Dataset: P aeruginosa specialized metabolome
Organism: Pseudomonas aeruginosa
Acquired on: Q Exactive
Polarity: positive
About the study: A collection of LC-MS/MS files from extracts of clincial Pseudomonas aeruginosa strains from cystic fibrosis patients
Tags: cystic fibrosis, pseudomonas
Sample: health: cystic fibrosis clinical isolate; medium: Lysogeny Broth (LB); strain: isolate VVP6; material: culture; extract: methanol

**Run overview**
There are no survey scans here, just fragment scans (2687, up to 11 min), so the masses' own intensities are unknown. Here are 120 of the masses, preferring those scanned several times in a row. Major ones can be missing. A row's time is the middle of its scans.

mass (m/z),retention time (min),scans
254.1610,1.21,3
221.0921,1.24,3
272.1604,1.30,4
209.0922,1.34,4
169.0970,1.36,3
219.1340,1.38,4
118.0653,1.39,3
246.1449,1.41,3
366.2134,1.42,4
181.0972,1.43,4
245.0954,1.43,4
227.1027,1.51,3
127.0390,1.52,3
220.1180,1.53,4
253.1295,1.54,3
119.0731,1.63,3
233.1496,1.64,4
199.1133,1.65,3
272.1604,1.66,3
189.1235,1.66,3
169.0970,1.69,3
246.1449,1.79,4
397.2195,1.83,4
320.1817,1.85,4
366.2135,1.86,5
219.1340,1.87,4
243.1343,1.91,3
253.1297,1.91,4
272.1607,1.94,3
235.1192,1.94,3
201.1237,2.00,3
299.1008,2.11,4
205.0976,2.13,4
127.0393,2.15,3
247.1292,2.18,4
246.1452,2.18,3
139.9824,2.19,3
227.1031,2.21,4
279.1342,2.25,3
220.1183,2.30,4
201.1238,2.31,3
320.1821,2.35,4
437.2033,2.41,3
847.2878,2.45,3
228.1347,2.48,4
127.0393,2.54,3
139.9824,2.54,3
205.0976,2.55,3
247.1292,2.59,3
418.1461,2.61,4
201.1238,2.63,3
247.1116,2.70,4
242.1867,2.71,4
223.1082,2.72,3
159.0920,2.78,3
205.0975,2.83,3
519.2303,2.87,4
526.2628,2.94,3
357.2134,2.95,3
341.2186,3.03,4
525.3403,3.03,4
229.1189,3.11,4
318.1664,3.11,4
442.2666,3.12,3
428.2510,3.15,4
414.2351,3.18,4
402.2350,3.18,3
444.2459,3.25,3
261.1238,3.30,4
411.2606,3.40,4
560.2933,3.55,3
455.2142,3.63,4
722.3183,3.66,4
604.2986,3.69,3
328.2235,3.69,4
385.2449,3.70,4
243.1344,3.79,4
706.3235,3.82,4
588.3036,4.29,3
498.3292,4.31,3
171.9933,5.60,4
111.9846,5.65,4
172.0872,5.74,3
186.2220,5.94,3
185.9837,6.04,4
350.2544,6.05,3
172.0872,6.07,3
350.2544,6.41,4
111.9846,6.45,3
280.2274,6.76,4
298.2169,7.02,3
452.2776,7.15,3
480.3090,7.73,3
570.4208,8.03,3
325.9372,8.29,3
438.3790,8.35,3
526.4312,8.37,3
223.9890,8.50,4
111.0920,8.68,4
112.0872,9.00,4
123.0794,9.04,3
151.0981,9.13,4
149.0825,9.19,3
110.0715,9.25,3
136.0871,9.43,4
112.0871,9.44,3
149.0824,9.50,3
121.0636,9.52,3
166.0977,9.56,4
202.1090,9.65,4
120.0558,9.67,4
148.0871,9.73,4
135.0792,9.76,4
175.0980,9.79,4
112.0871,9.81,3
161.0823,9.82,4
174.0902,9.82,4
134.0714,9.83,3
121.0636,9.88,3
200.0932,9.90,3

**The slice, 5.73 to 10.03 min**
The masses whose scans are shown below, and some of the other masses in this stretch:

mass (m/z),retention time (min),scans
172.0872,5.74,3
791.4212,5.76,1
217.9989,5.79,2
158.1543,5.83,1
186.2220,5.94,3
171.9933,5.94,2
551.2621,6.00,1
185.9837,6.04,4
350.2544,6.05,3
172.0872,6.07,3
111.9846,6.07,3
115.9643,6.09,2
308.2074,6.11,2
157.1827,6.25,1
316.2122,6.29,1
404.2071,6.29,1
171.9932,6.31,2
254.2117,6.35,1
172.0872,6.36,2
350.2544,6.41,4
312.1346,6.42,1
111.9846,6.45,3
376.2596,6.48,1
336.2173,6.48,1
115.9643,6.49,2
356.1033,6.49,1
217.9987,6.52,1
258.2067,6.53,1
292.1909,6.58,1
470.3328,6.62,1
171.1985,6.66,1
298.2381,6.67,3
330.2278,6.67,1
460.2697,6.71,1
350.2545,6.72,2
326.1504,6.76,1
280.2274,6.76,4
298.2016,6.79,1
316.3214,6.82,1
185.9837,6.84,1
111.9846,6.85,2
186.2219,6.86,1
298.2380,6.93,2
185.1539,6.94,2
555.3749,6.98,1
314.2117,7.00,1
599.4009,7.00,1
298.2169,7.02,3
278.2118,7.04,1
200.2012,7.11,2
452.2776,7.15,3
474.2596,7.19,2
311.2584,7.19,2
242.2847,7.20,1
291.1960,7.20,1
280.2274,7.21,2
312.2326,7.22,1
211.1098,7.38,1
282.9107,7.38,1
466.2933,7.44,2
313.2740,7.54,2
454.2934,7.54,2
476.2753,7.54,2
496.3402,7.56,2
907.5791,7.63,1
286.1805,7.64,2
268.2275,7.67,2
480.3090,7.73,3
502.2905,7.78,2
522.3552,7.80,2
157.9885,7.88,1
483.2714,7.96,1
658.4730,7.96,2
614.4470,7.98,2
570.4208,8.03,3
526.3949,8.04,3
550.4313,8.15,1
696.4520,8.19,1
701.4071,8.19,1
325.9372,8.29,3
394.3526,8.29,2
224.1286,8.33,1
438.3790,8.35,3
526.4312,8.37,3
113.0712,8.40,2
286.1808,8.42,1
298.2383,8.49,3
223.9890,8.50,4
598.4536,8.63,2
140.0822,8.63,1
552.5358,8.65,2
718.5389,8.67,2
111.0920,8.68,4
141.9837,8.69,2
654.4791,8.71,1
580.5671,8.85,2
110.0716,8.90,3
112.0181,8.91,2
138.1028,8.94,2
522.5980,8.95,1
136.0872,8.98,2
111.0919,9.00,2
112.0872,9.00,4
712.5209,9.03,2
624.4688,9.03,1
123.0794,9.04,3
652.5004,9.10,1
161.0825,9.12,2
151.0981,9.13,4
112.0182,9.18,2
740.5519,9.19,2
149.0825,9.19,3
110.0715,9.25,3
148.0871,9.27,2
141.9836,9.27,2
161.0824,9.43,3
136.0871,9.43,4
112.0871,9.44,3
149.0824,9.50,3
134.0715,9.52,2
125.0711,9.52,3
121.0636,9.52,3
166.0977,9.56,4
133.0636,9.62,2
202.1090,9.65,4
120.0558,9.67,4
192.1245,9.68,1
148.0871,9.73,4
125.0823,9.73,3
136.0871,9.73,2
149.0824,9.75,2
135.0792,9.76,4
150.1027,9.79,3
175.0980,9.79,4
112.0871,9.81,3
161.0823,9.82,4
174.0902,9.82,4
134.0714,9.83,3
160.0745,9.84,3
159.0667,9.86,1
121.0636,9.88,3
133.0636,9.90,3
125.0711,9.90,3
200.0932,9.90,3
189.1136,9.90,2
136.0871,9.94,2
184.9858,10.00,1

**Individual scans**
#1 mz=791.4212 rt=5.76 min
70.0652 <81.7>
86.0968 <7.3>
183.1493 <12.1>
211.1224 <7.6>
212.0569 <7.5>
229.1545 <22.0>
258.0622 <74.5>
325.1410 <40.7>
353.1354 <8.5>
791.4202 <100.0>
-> Low-mass fragments fit 86.0968 C5H12N+, 70.0652 C4H8N+. Possible markers: 70.0652 (proline immonium).

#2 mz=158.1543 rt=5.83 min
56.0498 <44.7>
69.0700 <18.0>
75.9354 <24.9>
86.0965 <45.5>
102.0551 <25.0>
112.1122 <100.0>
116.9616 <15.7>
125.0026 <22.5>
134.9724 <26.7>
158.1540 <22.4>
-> Likely formula C9H19NO ([M+H]+, ion C9H20NO+). Confidence 0.85.
Annotated peaks:
158.1540 = precursor
112.1122 = C7H14N+ (C2H6O lost)
86.0965 = C5H12N+ (C4H8O lost)
69.0700 = C5H9+ (C4H11NO lost)
56.0498 = C3H6N+

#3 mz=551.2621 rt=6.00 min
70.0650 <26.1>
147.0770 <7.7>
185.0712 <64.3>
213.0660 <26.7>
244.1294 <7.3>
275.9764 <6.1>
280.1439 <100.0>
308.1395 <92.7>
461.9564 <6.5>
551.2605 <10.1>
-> Low-mass fragments fit 147.0770 C5H11N2O3+, 70.0650 C4H8N+. Possible markers: 70.0650 (proline immonium).

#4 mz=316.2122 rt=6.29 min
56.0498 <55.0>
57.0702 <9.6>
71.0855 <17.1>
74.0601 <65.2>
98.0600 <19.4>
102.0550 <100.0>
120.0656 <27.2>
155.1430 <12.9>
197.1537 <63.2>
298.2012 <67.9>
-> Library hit: OC(=O)C(CCO)NC(=O)CC(=O)CCCCCCCCC; C16H29NO5; [M+H]+.
Annotated peaks:
298.2012 = C16H28NO4+ (H2O lost)
197.1537 = C12H21O2+
155.1430 = C10H19O+
120.0656 = C4H10NO3+
102.0550 = C4H8NO2+
98.0600 = C5H8NO+
74.0601 = C3H8NO+
71.0855 = C5H11+
57.0702 = C4H9+
56.0498 = C3H6N+

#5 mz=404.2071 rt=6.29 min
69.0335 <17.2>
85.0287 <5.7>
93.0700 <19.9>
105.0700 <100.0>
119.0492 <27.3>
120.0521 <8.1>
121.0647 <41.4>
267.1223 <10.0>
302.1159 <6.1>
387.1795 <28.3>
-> Likely formula C22H26O6 ([M+NH4]+, ion C22H30NO6+). Confidence 0.95.
Ranked candidates for C22H26O6 [M+NH4]+:
Cc1ccc(C2OC3COC(c4ccc(C)cc4)OC3C(C(O)CO)O2)cc1 (0.47)
Cc1cccc(C2OC3COC(c4cccc(C)c4)OC3C(C(O)CO)O2)c1 (0.06)
Cc1ccccc1C1OC2COC(c3ccccc3C)OC2C(C(O)CO)O1 (0.05)
Cc1ccc(C2OCC(C3OC(c4ccc(C)cc4)OC3C(O)CO)O2)cc1 (0.04)
none of these (0.38)
Annotated peaks:
387.1795 = C22H27O6+ (NH3 lost)
267.1223 = C14H19O5+
121.0647 = C8H9O+
119.0492 = C8H7O+
105.0700 = C8H9+
93.0700 = C7H9+
85.0287 = C4H5O2+
69.0335 = C4H5O+

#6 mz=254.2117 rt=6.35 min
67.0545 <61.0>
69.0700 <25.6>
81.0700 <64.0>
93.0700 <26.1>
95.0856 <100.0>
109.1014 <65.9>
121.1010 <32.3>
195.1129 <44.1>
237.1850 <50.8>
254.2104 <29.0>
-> Composition C15H28NO2+; not identified further. Confidence 1.00.
Annotated peaks:
254.2104 = precursor
237.1850 = C15H25O2+ (NH3 lost)
121.1010 = C9H13+
109.1014 = C8H13+
95.0856 = C7H11+
93.0700 = C7H9+
81.0700 = C6H9+
69.0700 = C5H9+
67.0545 = C5H7+

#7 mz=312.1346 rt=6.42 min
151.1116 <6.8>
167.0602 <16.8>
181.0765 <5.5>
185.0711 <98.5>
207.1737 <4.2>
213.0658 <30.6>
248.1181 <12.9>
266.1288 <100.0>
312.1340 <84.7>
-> Likely formula C17H17N3O3 ([M+H]+, ion C17H18N3O3+). Confidence 0.99.
Ranked candidates for C17H17N3O3 [M+H]+:
CC(C)C(NC(=O)c1cc2c(cn1)[nH]c1ccccc12)C(=O)O (0.31)
CC(C)C(NC(=O)c1nccc2c1[nH]c1ccccc12)C(=O)O (in silico) (0.09)
none of these (0.60)
Annotated peaks:
312.1340 = precursor
266.1288 = C16H16N3O+ (CH2O2 lost)
248.1181 = C16H14N3+ (CH2O2 + H2O lost)
213.0658 = C12H9N2O2+ (C5H9NO lost)
185.0711 = C11H9N2O+
181.0765 = C12H9N2+
167.0602 = C11H7N2+

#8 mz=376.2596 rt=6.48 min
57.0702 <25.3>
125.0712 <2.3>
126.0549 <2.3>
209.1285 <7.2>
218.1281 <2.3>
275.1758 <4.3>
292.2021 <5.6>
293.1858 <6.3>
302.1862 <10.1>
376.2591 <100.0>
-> Composition C21H34N3O3+; not identified further. Confidence 0.97. Likely class: Benzene and substituted derivatives.
Annotated peaks:
376.2591 = precursor
302.1862 = C17H24N3O2+ (C4H10O lost)
293.1858 = C16H25N2O3+ (C5H9N lost)
292.2021 = C16H26N3O2+ (C5H8O lost)
275.1758 = C16H23N2O2+
218.1281 = C12H16N3O+
209.1285 = C11H17N2O2+
126.0549 = C6H8NO2+
125.0712 = C6H9N2O+
57.0702 = C4H9+

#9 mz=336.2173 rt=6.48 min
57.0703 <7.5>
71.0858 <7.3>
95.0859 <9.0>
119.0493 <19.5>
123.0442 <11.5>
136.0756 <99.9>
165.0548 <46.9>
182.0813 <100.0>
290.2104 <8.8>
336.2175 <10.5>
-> Neutral formula C19H29NO4 ([M+H]+); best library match C10:0 N-Acyl Tyrosine, SMILES CCCCCCCCCC(=O)NC(Cc1ccc(O)cc1)C(=O)O. Class: Organic acids and derivatives > Carboxylic acids and derivatives.
Annotated peaks:
336.2175 = precursor
290.2104 = C18H28NO2+ (CH2O2 lost)
182.0813 = C9H12NO3+
165.0548 = C9H9O3+
136.0756 = C8H10NO+ tyrosine immonium
123.0442 = C7H7O2+
119.0493 = C8H7O+
95.0859 = C7H11+
71.0858 = C5H11+
57.0703 = C4H9+

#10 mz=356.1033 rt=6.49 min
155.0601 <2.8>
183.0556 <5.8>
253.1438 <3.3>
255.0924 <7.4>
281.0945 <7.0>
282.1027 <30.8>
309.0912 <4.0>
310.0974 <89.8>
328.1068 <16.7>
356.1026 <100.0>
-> Composition C21H14N3O3+; not identified further. Confidence 0.99. Likely class: Harmala alkaloids.
Annotated peaks:
356.1026 = precursor
328.1068 = C20H14N3O2+ (CO lost)
310.0974 = C20H12N3O+ (CH2O2 lost)
282.1027 = C19H12N3+ (C2H2O3 lost)
255.0924 = C18H11N2+
183.0556 = C11H7N2O+

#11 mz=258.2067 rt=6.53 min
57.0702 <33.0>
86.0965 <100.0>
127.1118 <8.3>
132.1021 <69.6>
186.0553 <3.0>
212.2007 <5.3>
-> [M+H]+ of Leu-C8:0 (C14H27NO3); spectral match. CC(C)CC(NC(=O)CCCCCCC)C(=O)O Stereochemistry is not determined.
Annotated peaks:
212.2007 = C13H26NO+ (CH2O2 lost)
132.1021 = C6H14NO2+
127.1118 = C8H15O+
86.0965 = C5H12N+
57.0702 = C4H9+

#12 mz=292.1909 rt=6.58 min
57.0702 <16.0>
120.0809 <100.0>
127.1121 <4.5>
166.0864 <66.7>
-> Phe-C8:0, C17H25NO3, [M+H]+, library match (level 2). SMILES CCCCCCCC(=O)NC(Cc1ccccc1)C(=O)O.
Annotated peaks:
166.0864 = C9H12NO2+
127.1121 = C8H15O+
120.0809 = C8H10N+ phenylalanine immonium
57.0702 = C4H9+

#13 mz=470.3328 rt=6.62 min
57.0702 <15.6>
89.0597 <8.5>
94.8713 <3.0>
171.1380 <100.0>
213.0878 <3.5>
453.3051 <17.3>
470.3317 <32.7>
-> Likely formula C22H44O9 ([M+NH4]+, ion C22H48NO9+). Confidence 0.95. Likely class: Fatty Acyls.
Ranked candidates for C22H44O9 [M+NH4]+:
CCCCCCCC(=O)OCCOCCOCCOCCOCCOCCOCCO (0.49)
CCCCC(CC)C(=O)OCCOCCOCCOCCOCCOCCOCCO (0.25)
none of these (0.26)
Annotated peaks:
470.3317 = precursor
453.3051 = C22H45O9+ (NH3 lost)
171.1380 = C10H19O2+
89.0597 = C4H9O2+
57.0702 = C4H9+

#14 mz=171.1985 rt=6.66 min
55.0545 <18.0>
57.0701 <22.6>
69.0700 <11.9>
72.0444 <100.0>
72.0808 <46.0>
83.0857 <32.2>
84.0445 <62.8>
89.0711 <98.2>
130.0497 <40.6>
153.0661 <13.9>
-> No confident match or formula.

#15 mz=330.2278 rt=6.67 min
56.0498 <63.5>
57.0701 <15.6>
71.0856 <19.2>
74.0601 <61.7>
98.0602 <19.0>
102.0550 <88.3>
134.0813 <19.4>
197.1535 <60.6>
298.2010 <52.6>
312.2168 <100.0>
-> Tentatively methyl (2S)-4-hydroxy-2-(3-oxododecanoylamino)butanoate, CCCCCCCCCC(=O)CC(=O)NC(CCO)C(=O)OC (C17H31NO5, [M+H]+). Confidence 0.59. Likely class: Carboxylic acids and derivatives.
Ranked candidates for C17H31NO5 [M+H]+:
methyl (2S)-4-hydroxy-2-(3-oxododecanoylamino)butanoate, CCCCCCCCCC(=O)CC(=O)NC(CCO)C(=O)OC (0.59)
4-hydroxy-2-(3-oxotridecanoylamino)butanoic acid, CCCCCCCCCCC(=O)CC(=O)NC(CCO)C(=O)O (0.07)
none of these (0.34)
Annotated peaks:
312.2168 = C17H30NO4+ (H2O lost)
298.2010 = C16H28NO4+ (CH4O lost)
197.1535 = C12H21O2+
134.0813 = C5H12NO3+
102.0550 = C4H8NO2+
98.0602 = C5H8NO+
74.0601 = C3H8NO+
71.0856 = C5H11+
57.0701 = C4H9+
56.0498 = C3H6N+

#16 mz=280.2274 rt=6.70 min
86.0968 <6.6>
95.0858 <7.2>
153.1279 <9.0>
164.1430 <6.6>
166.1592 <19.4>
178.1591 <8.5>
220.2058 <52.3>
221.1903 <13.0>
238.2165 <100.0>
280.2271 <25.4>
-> Composition C17H30NO2+; not identified further. Confidence 0.99.
Annotated peaks:
280.2271 = precursor
238.2165 = C15H28NO+ (C2H2O lost)
221.1903 = C15H25O+ (C2H5NO lost)
220.2058 = C15H26N+ (C2H4O2 lost)
178.1591 = C12H20N+
166.1592 = C11H20N+
164.1430 = C11H18N+
153.1279 = C10H17O+
95.0858 = C7H11+
86.0968 = C5H12N+

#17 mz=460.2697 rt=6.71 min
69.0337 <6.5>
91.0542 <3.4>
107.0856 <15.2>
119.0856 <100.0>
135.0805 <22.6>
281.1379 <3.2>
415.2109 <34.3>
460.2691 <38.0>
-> Level 4: C26H38NO6+.
Annotated peaks:
460.2691 = precursor
415.2109 = C24H31O6+ (C2H7N lost)
135.0805 = C9H11O+
119.0856 = C9H11+
107.0856 = C8H11+
69.0337 = C4H5O+

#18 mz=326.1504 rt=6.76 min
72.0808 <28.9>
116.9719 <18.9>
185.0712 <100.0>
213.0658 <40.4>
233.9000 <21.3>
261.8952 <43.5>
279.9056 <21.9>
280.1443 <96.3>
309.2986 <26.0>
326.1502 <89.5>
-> Likely formula C18H19N3O3 ([M+H]+, ion C18H20N3O3+). A better scan would help confirm this. Confidence 0.91.
Ranked candidates for C18H19N3O3 [M+H]+:
CCC(C)C(NC(=O)c1cc2c(cn1)[nH]c1ccccc12)C(=O)O (0.25)
CC(C)CC(NC(=O)c1cc2c(cn1)[nH]c1ccccc12)C(=O)O (0.04)
CCC(C)C(NC(=O)c1nccc2c1[nH]c1ccccc12)C(=O)O (in silico) (0.03)
none of these (0.68)
Annotated peaks:
326.1502 = precursor
280.1443 = C17H18N3O+ (CH2O2 lost)
213.0658 = C12H9N2O2+
185.0712 = C11H9N2O+
72.0808 = C4H10N+

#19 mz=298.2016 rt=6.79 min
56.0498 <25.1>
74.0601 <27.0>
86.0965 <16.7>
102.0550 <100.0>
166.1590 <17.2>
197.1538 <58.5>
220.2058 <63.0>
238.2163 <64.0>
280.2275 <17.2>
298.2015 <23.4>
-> Best ion formula, uncertain: C16H28NO4+. The call may need more than this one scan. Confidence 0.75.
Annotated peaks:
298.2015 = precursor
220.2058 = C15H26N+ (CH2O4 lost)
197.1538 = C12H21O2+
166.1590 = C11H20N+
102.0550 = C4H8NO2+
86.0965 = C5H12N+
74.0601 = C3H8NO+
56.0498 = C3H6N+

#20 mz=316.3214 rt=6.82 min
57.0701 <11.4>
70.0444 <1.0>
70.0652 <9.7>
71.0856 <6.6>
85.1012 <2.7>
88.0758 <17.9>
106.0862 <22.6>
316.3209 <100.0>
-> Composition C19H42NO2+; not identified further. Confidence 1.00.
Annotated peaks:
316.3209 = precursor
85.1012 = C6H13+
71.0856 = C5H11+
57.0701 = C4H9+

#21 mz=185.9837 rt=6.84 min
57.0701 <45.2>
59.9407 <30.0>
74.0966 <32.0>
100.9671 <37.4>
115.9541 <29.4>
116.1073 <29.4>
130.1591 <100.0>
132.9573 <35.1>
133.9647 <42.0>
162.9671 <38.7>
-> Reads as inorganic or metal-containing ion. Confidence 0.80.

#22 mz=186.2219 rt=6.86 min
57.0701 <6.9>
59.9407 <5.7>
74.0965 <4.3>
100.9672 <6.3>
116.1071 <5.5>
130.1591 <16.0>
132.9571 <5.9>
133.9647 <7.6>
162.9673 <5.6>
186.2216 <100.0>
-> Composition C12H28N+; not identified further.

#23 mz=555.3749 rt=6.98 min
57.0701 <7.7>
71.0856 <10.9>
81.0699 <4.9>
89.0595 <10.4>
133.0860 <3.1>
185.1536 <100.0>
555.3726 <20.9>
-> Tentatively CCCCCCCCC(=O)OCCOCCOCCOCCOCCOCCOCCOCCOCCO (C27H54O11, [M+H]+). Confidence 0.50. Likely class: Fatty Acyls.
Ranked candidates for C27H54O11 [M+H]+:
CCCCCCCCC(=O)OCCOCCOCCOCCOCCOCCOCCOCCOCCO (0.50)
none of these (0.50)
Annotated peaks:
555.3726 = precursor
185.1536 = C11H21O2+
89.0595 = C4H9O2+
81.0699 = C6H9+
71.0856 = C5H11+
57.0701 = C4H9+

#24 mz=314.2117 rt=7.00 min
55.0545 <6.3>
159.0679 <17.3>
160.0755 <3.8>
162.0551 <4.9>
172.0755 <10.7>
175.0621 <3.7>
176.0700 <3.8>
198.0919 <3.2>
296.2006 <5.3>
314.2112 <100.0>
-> Likely formula C20H27NO2 ([M+H]+, ion C20H28NO2+). Confidence 0.87. Likely class: Quinolines and derivatives.
Ranked candidates for C20H27NO2 [M+H]+:
1-hydroxy-2-[(Z)-undec-4-enyl]quinolin-4-one, CCCCCCC=CCCCc1cc(=O)c2ccccc2n1O (0.45)
none of these (0.55)
Annotated peaks:
314.2112 = precursor
296.2006 = C20H26NO+ (H2O lost)
198.0919 = C13H12NO+
176.0700 = C10H10NO2+
175.0621 = C10H9NO2+•
172.0755 = C11H10NO+
162.0551 = C9H8NO2+
160.0755 = C10H10NO+
159.0679 = C10H9NO+•
55.0545 = C4H7+

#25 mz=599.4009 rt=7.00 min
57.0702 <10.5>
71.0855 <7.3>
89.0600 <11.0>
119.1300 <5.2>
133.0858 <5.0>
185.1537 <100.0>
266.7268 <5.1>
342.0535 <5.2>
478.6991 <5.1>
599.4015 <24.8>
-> Likely formula C29H58O12 ([M+H]+, ion C29H59O12+). Confidence 0.94. Likely class: Fatty Acyls.
Ranked candidates for C29H58O12 [M+H]+:
CCCCCCCCC(=O)OCCOCCOCCOCCOCCOCCOCCOCCOCCOCCO (0.49)
none of these (0.51)
Annotated peaks:
599.4015 = precursor
185.1537 = C11H21O2+
133.0858 = C6H13O3+
89.0600 = C4H9O2+
71.0855 = C5H11+
57.0702 = C4H9+

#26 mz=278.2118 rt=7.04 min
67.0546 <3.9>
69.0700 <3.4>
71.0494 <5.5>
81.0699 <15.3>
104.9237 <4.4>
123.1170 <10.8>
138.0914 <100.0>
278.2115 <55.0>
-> Likely formula C17H27NO2 ([M+H]+, ion C17H28NO2+). Confidence 0.85.
Annotated peaks:
278.2115 = precursor
138.0914 = C8H12NO+
123.1170 = C9H15+
81.0699 = C6H9+
71.0494 = C4H7O+

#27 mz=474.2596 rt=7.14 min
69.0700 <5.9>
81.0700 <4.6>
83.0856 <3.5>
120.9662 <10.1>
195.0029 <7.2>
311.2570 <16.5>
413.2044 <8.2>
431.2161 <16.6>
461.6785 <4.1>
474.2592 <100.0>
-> Tentatively the lipid LPE 16:1 (C21H42NO7P, [M+Na]+). Confidence 0.51.
Annotated peaks:
474.2592 = precursor
431.2161 = C19H37NaO7P+ (C2H5N lost)
195.0029 = C3H9NaO6P+
83.0856 = C6H11+
81.0700 = C6H9+
69.0700 = C5H9+

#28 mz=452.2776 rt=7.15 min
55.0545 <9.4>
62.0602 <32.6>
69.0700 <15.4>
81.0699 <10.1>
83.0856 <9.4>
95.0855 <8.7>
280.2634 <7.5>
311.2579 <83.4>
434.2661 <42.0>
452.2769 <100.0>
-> Appears at about the same time as scan 27, and together they fit one molecule, C21H42NO7P, as [M+Na]+ there and [M+H]+ here. LPE 16:1, C21H42NO7P, [M+H]+; lysophosphatidylethanolamine by its class-specific fragments.
Annotated peaks:
452.2769 = precursor
434.2661 = C21H41NO6P+ (H2O lost)
311.2579 = C19H35O3+
280.2634 = C18H34NO+
95.0855 = C7H11+
83.0856 = C6H11+
81.0699 = C6H9+
69.0700 = C5H9+
62.0602 = C2H8NO+
55.0545 = C4H7+

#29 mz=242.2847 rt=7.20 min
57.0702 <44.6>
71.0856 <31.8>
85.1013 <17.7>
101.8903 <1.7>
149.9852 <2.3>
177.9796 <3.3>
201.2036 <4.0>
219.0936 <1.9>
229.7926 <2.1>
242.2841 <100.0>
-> Composition C16H36N+; not identified further. Confidence 1.00. Likely class: Organonitrogen compounds.
Annotated peaks:
242.2841 = precursor
85.1013 = C6H13+
71.0856 = C5H11+
57.0702 = C4H9+

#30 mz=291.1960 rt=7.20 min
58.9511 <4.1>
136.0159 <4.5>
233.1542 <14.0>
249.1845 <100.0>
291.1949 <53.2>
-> Likely formula C18H26O3 ([M+H]+, ion C18H27O3+). Confidence 0.70.
Annotated peaks:
291.1949 = precursor
249.1845 = C16H25O2+ (C2H2O lost)
233.1542 = C15H21O2+ (C3H6O lost)

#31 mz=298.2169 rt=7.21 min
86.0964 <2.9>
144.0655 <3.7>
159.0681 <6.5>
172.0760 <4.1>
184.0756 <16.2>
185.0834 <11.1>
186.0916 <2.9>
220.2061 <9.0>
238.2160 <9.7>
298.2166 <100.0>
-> Candidate ion formulas, none certain: C20H28NO+ 0.83. Top candidate: [M+H]+ of C20H27NO. Assuming C20H28NO+: assigned product ions: 186.0916 C12H12NO+, 184.0756 C12H10NO+, 172.0760 C11H10NO+, 86.0964 C5H12N+.

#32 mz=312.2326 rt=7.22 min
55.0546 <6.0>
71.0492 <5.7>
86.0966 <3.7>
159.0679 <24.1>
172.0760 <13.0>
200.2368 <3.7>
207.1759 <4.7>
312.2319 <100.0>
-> Composition C21H30NO+; not identified further. Confidence 0.91. Likely class: Quinolines and derivatives.
Ranked candidates for C21H29NO [M+H]+:
2-(3'-(2'-hexylcyclopropyl)propyl)-4-hydroxyquinoline, CCCCCCC1CC1CCCc1cc(=O)c2ccccc2[nH]1 (0.17)
7-[(E)-dodec-7-enyl]quinolin-8-ol, CCCCC=CCCCCCCc1ccc2cccnc2c1O (0.10)
2-dodec-7-enylquinolin-8-ol, CCCCC=CCCCCCCc1ccc2cccc(O)c2n1 (0.06)
2-dodec-2-enylquinolin-8-ol, CCCCCCCCCC=CCc1ccc2cccc(O)c2n1 (0.03)
none of these (0.64)
Annotated peaks:
312.2319 = precursor
172.0760 = C11H10NO+
159.0679 = C10H9NO+•
86.0966 = C5H12N+
71.0492 = C4H7O+
55.0546 = C4H7+

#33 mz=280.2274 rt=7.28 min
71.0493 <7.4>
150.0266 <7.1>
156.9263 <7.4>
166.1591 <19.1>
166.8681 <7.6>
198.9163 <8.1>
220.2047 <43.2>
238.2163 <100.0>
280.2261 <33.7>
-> Best ion formula, uncertain: C17H30NO2+. The call may need more than this one scan. Confidence 0.80.
Annotated peaks:
280.2261 = precursor
238.2163 = C15H28NO+ (C2H2O lost)
166.1591 = C11H20N+
71.0493 = C4H7O+

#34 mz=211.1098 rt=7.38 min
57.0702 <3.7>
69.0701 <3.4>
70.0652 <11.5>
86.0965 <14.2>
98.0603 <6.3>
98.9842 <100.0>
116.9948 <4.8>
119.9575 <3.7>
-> Low-mass fragments fit 98.0603 C5H8NO+, 86.0965 C5H12N+, 70.0652 C4H8N+.

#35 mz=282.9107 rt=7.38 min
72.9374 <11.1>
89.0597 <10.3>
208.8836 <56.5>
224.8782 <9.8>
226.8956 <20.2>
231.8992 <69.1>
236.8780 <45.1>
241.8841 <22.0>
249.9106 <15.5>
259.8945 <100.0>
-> Reads as inorganic or metal-containing ion. Confidence 0.80.

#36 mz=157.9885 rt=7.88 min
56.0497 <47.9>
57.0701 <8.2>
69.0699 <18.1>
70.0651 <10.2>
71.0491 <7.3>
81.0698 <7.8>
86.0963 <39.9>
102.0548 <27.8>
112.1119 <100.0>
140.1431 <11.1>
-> Unknown.

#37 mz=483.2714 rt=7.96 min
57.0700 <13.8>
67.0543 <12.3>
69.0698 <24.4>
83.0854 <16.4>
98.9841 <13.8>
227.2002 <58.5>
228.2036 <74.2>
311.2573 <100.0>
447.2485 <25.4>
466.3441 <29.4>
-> Likely formula C22H43O9P ([M+H]+, ion C22H44O9P+). Confidence 0.94. Likely class: Glycerophospholipids.
Annotated peaks:
311.2573 = C19H35O3+
227.2002 = C14H27O2+
98.9841 = H4O4P+
83.0854 = C6H11+
69.0698 = C5H9+
67.0543 = C5H7+
57.0700 = C4H9+

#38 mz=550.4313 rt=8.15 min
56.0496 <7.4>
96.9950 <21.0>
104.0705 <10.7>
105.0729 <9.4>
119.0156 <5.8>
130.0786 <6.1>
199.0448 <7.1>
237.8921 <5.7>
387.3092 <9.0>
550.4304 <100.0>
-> Low-mass fragments fit 104.0705 C4H10NO2+, 56.0496 C3H6N+.

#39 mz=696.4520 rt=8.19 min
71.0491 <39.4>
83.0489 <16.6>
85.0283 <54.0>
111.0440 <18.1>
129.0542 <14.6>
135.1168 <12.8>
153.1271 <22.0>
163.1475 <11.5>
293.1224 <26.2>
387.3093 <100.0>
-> Tentatively CCCCCCCCCC(CC(=O)OC(CCCCCCC)CC(=O)O)OC1OC(C)C(O)C(O)C1OC1OC(C)C(O)C(O)C1O or a related isomer (C34H62O13, [M+NH4]+). Confidence 0.52. Likely class: Fatty Acyls.
Ranked candidates for C34H62O13 [M+NH4]+:
CCCCCCCCCC(CC(=O)OC(CCCCCCC)CC(=O)O)OC1OC(C)C(O)C(O)C1OC1OC(C)C(O)C(O)C1O (0.08)
CCCCCCCCCC(CC(=O)O)OC(=O)CC(CCCCCCC)OC1OC(C)C(O)C(O)C1OC1OC(C)C(O)C(O)C1O (0.05)
none of these (0.87)
Annotated peaks:
387.3093 = C22H43O5+
293.1224 = C12H21O8+
163.1475 = C12H19+
153.1271 = C10H17O+
135.1168 = C10H15+
129.0542 = C6H9O3+
111.0440 = C6H7O2+
85.0283 = C4H5O2+
83.0489 = C5H7O+
71.0491 = C4H7O+

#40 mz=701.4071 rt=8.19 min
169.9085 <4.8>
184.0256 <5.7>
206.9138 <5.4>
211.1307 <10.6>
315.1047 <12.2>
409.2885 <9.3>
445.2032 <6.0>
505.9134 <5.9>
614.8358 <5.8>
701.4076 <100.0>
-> Appears at about the same time as scan 39, and the two masses fit one molecule, C34H62O13, as [M+NH4]+ there and [M+Na]+ here. The ion is then C34H62NaO13+.

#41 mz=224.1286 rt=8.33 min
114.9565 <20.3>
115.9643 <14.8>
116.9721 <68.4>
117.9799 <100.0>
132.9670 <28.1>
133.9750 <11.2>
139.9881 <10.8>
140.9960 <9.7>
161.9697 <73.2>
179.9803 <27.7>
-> Reads as inorganic or metal-containing ion. Confidence 0.80.

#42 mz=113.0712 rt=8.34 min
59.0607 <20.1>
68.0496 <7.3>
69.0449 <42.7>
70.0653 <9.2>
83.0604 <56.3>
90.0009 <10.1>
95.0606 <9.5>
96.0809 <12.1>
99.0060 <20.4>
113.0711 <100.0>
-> Likely formula C5H8N2O ([M+H]+, ion C5H9N2O+). Confidence 0.86.
Annotated peaks:
113.0711 = precursor
95.0606 = C5H7N2+ (H2O lost)
83.0604 = C4H7N2+ (CH2O lost)
70.0653 = C4H8N+ (HNCO lost)
69.0449 = C3H5N2+ (C2H4O lost)
68.0496 = C4H6N+ (CH3NO lost)
59.0607 = C2H7N2+ (C3H2O lost)

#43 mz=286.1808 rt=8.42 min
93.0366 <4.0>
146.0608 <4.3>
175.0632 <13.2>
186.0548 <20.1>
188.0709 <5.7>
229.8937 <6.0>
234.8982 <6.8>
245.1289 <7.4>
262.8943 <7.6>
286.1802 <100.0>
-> Likely formula C18H23NO2 ([M+H]+, ion C18H24NO2+). Confidence 0.90. Likely class: Quinolines and derivatives. A better scan would help confirm this.
Ranked candidates for C18H23NO2 [M+H]+:
1-hydroxy-2-(non-1-en-1-yl)quinolin-4-one, CCCCCCCC=Cc1cc(=O)c2ccccc2n1O (0.28)
CCCCCCCC=Cc1[nH]c2ccccc2c(=O)c1O (in silico) (0.10)
none of these (0.62)
Annotated peaks:
286.1802 = precursor
188.0709 = C11H10NO2+ (C7H14 lost)
186.0548 = C11H8NO2+
175.0632 = C10H9NO2+•
146.0608 = C9H8NO+

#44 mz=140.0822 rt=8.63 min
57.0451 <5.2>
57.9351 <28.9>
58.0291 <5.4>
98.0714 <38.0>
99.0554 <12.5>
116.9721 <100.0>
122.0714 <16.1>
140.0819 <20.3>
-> Likely formula C6H9N3O ([M+H]+, ion C6H10N3O+). Some main peaks are unassigned, so the spectrum may be mixed.

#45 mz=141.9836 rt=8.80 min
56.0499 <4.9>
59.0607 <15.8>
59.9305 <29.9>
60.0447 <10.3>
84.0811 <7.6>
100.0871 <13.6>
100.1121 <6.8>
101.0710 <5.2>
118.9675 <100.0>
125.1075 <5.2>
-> Reads as inorganic or metal-containing ion. A better scan would help confirm this. Confidence 0.78.

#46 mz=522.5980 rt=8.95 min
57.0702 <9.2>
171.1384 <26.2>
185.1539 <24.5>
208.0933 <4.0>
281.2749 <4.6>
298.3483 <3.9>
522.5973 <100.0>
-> Composition C36H76N+; not identified further.

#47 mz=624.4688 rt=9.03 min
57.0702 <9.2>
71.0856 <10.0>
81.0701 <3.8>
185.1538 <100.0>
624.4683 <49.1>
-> Tentatively CCCCCCCCC(=O)OCCOCCOCCOCCOCCOCCOCCOC(=O)CCCCCCCC (C32H62O10, [M+NH4]+). Confidence 0.51. Likely class: Fatty Acyls.
Ranked candidates for C32H62O10 [M+NH4]+:
CCCCCCCCC(=O)OCCOCCOCCOCCOCCOCCOCCOC(=O)CCCCCCCC (0.51)
none of these (0.49)
Annotated peaks:
624.4683 = precursor
185.1538 = C11H21O2+
71.0856 = C5H11+
57.0702 = C4H9+

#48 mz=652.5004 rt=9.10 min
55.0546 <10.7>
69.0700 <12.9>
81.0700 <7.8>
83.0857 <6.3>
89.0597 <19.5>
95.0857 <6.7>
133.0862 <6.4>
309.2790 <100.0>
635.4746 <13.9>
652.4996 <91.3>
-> Tentatively CCCCCCCCC=CCCCCCCCC(=O)OCCOCCOCCOCCOCCOCCOCCOCCO or a related isomer (C34H66O10, [M+NH4]+). Confidence 0.67. Likely class: Fatty Acyls.
Annotated peaks:
652.4996 = precursor
635.4746 = C34H67O10+ (NH3 lost)
309.2790 = C20H37O2+
95.0857 = C7H11+
83.0857 = C6H11+
81.0700 = C6H9+
69.0700 = C5H9+
55.0546 = C4H7+

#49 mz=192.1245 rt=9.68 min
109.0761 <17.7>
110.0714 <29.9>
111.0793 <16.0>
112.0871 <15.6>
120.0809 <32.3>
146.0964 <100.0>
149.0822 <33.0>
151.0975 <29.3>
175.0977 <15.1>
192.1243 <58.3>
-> Best ion formula, uncertain: C9H14N5+. Confidence 0.78.
Annotated peaks:
192.1243 = precursor
175.0977 = C9H11N4+ (NH3 lost)
151.0975 = C7H11N4+ (C2H3N lost)
149.0822 = C7H9N4+ (C2H5N lost)
112.0871 = C5H10N3+ (C4H4N2 lost)
110.0714 = C5H8N3+ (C4H6N2 lost)
109.0761 = C6H9N2+ (C3H5N3 lost)

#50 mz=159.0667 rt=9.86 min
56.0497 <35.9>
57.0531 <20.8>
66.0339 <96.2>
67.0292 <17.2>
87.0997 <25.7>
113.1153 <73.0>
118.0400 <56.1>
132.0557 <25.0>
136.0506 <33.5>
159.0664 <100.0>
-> Best ion formula, uncertain: C8H7N4+. May be an in-source fragment.

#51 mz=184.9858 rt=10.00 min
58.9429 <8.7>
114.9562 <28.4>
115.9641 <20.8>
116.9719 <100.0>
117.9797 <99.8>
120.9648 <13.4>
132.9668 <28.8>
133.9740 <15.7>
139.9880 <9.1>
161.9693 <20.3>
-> Reads as inorganic or metal-containing ion. Confidence 0.80.

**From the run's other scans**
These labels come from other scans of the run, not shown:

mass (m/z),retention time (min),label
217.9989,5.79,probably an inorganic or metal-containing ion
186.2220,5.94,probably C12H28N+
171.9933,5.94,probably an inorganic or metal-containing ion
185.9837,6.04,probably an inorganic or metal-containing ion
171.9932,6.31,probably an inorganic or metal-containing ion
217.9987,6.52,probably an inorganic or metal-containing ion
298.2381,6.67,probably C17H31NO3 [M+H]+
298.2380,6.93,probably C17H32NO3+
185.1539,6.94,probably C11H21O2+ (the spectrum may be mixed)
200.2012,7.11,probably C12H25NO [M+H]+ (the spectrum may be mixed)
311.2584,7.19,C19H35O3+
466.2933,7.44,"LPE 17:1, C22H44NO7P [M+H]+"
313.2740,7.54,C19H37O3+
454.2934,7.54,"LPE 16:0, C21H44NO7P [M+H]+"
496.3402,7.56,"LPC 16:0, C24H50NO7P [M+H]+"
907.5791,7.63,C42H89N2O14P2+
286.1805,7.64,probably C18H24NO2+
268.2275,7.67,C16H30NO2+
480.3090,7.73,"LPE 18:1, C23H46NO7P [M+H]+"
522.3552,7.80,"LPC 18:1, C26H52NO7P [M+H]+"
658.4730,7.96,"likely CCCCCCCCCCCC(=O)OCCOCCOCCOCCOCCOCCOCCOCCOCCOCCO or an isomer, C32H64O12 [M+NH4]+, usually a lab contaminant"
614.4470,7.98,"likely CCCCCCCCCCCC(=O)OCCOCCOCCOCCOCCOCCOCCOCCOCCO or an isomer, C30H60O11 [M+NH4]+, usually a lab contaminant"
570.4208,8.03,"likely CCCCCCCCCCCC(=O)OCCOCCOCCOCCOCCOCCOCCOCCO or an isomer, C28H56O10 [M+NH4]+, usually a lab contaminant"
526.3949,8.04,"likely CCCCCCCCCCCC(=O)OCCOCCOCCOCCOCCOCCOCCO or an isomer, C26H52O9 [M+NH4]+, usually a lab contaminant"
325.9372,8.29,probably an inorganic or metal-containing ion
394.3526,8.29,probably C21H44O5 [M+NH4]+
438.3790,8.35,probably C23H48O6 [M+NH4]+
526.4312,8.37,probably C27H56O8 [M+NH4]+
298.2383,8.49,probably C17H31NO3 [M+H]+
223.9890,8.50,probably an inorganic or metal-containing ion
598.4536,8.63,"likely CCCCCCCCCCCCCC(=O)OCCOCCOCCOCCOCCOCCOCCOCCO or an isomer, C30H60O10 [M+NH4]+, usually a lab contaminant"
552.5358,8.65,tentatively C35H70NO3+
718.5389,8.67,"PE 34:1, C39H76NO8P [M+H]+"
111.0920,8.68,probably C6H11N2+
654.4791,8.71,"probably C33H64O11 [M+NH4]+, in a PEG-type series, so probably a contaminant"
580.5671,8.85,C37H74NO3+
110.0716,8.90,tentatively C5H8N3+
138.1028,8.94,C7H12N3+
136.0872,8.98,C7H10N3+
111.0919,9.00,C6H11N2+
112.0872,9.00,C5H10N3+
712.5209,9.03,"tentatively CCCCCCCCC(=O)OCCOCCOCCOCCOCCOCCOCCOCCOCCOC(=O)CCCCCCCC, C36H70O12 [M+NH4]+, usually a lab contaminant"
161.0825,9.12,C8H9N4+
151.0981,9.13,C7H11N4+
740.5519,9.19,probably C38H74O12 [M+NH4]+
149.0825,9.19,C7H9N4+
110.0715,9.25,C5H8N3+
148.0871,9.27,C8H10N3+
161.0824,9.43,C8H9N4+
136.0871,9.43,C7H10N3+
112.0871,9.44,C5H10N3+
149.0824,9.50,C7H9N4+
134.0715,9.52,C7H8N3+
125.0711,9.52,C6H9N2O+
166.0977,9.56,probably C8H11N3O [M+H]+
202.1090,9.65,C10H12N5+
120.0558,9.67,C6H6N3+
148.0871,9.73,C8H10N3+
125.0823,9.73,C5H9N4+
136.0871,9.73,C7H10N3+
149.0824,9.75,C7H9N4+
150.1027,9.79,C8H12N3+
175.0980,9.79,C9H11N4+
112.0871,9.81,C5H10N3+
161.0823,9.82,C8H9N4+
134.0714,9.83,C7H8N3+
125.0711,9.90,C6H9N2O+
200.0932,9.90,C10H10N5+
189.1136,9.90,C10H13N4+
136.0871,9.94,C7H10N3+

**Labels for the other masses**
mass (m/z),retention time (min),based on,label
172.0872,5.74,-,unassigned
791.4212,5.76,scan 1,unassigned
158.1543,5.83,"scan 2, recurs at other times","probably C9H19NO [M+H]+ (perhaps background, or a peak's tail)"
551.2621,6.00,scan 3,unassigned
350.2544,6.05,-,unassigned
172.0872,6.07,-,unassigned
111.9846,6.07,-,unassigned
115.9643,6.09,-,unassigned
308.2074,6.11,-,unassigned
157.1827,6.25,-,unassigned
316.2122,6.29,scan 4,"putatively CCCCCCCCCC(=O)CC(=O)NC(CCO)C(=O)O, C16H29NO5 [M+H]+"
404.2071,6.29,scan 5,probably C22H26O6 [M+NH4]+
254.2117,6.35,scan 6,C15H28NO2+
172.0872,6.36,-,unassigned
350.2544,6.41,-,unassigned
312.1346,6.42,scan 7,probably C17H17N3O3 [M+H]+
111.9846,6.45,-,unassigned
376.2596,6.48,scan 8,C21H34N3O3+
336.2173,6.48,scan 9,"putatively C10:0 N-Acyl Tyrosine, C19H29NO4 [M+H]+"
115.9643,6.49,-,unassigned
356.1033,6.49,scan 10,C21H14N3O3+
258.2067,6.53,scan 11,"putatively Leu-C8:0 or an isomer, C14H27NO3 [M+H]+"
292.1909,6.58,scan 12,"putatively Phe-C8:0, C17H25NO3 [M+H]+"
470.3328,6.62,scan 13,probably C22H44O9 [M+NH4]+
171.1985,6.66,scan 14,unassigned
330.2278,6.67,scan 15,"tentatively methyl (2S)-4-hydroxy-2-(3-oxododecanoylamino)butanoate, C17H31NO5 [M+H]+"
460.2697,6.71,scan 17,C26H38NO6+
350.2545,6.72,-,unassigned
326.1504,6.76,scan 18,probably C18H19N3O3 [M+H]+
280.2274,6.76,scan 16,C17H30NO2+
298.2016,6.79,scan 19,tentatively C16H28NO4+
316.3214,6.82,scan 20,C19H42NO2+
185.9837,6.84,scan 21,probably an inorganic or metal-containing ion
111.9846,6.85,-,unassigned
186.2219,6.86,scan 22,probably C12H28N+
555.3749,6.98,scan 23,"tentatively CCCCCCCCC(=O)OCCOCCOCCOCCOCCOCCOCCOCCOCCO, C27H54O11 [M+H]+, usually a lab contaminant"
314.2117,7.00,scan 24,probably C20H27NO2 [M+H]+
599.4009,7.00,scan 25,probably C29H58O12 [M+H]+
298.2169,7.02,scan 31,unassigned
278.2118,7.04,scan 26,probably C17H27NO2 [M+H]+
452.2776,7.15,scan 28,"LPE 16:1, C21H42NO7P [M+H]+"
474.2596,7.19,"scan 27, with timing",probably [M+Na]+ of the molecule that gives 452.2776 (LPE 16:1)
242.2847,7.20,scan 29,C16H36N+
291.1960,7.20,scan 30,probably C18H26O3 [M+H]+
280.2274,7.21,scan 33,tentatively C17H30NO2+
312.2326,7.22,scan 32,C21H30NO+
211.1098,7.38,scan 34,unassigned
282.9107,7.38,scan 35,probably an inorganic or metal-containing ion
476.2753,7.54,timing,probably [M+Na]+ of the molecule that gives 454.2934 (LPE 16:0)
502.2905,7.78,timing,probably [M+Na]+ of the molecule that gives 480.3090 (LPE 18:1)
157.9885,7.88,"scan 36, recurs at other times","unassigned (perhaps background, or a peak's tail)"
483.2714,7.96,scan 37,probably C22H43O9P [M+H]+
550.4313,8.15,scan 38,unassigned
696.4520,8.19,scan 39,"tentatively CCCCCCCCCC(CC(=O)OC(CCCCCCC)CC(=O)O)OC1OC(C)C(O)C(O)C1OC1OC(C)C(O)C(O)C1O or an isomer, C34H62O13 [M+NH4]+"
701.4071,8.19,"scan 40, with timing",probably [M+Na]+ of the molecule that gives 696.4520 (C34H62O13)
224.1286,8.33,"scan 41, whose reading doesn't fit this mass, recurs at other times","unassigned (perhaps background, or a peak's tail)"
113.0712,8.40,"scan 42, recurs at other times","probably C5H8N2O [M+H]+ (perhaps background, or a peak's tail)"
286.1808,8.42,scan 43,probably C18H23NO2 [M+H]+
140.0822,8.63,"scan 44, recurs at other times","probably C6H9N3O [M+H]+ (the spectrum may be mixed) (perhaps background, or a peak's tail)"
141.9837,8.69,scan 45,probably an inorganic or metal-containing ion
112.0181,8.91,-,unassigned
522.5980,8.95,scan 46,probably C36H76N+
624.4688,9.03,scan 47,"tentatively CCCCCCCCC(=O)OCCOCCOCCOCCOCCOCCOCCOC(=O)CCCCCCCC, C32H62O10 [M+NH4]+, usually a lab contaminant"
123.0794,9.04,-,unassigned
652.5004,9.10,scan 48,"tentatively CCCCCCCCC=CCCCCCCCC(=O)OCCOCCOCCOCCOCCOCCOCCOCCO or an isomer, C34H66O10 [M+NH4]+, usually a lab contaminant"
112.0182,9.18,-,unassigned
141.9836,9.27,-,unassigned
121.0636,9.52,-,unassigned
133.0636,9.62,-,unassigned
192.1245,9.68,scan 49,tentatively C9H14N5+
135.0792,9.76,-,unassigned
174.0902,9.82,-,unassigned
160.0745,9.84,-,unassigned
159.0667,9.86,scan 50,tentatively C8H7N4+
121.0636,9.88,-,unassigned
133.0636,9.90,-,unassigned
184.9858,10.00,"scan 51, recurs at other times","probably an inorganic or metal-containing ion (perhaps background, or a peak's tail)"

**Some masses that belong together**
- At 7.15 min, 2 masses probably come from one molecule, LPE 16:1 (C21H42NO7P): 452.2776 [M+H]+ and 474.2596 [M+Na]+.
- At 7.54 min, 2 masses probably come from one molecule, LPE 16:0 (C21H44NO7P): 454.2934 [M+H]+ and 476.2753 [M+Na]+.
- At 7.73 min, 2 masses probably come from one molecule, LPE 18:1 (C23H46NO7P): 480.3090 [M+H]+ and 502.2905 [M+Na]+.
- At 8.19 min, 2 masses probably come from one molecule, tentatively CCCCCCCCCC(CC(=O)OC(CCCCCCC)CC(=O)O)OC1OC(C)C(O)C(O)C1OC1OC(C)C(O)C(O)C1O or an isomer (C34H62O13): 696.4520 [M+NH4]+ and 701.4071 [M+Na]+.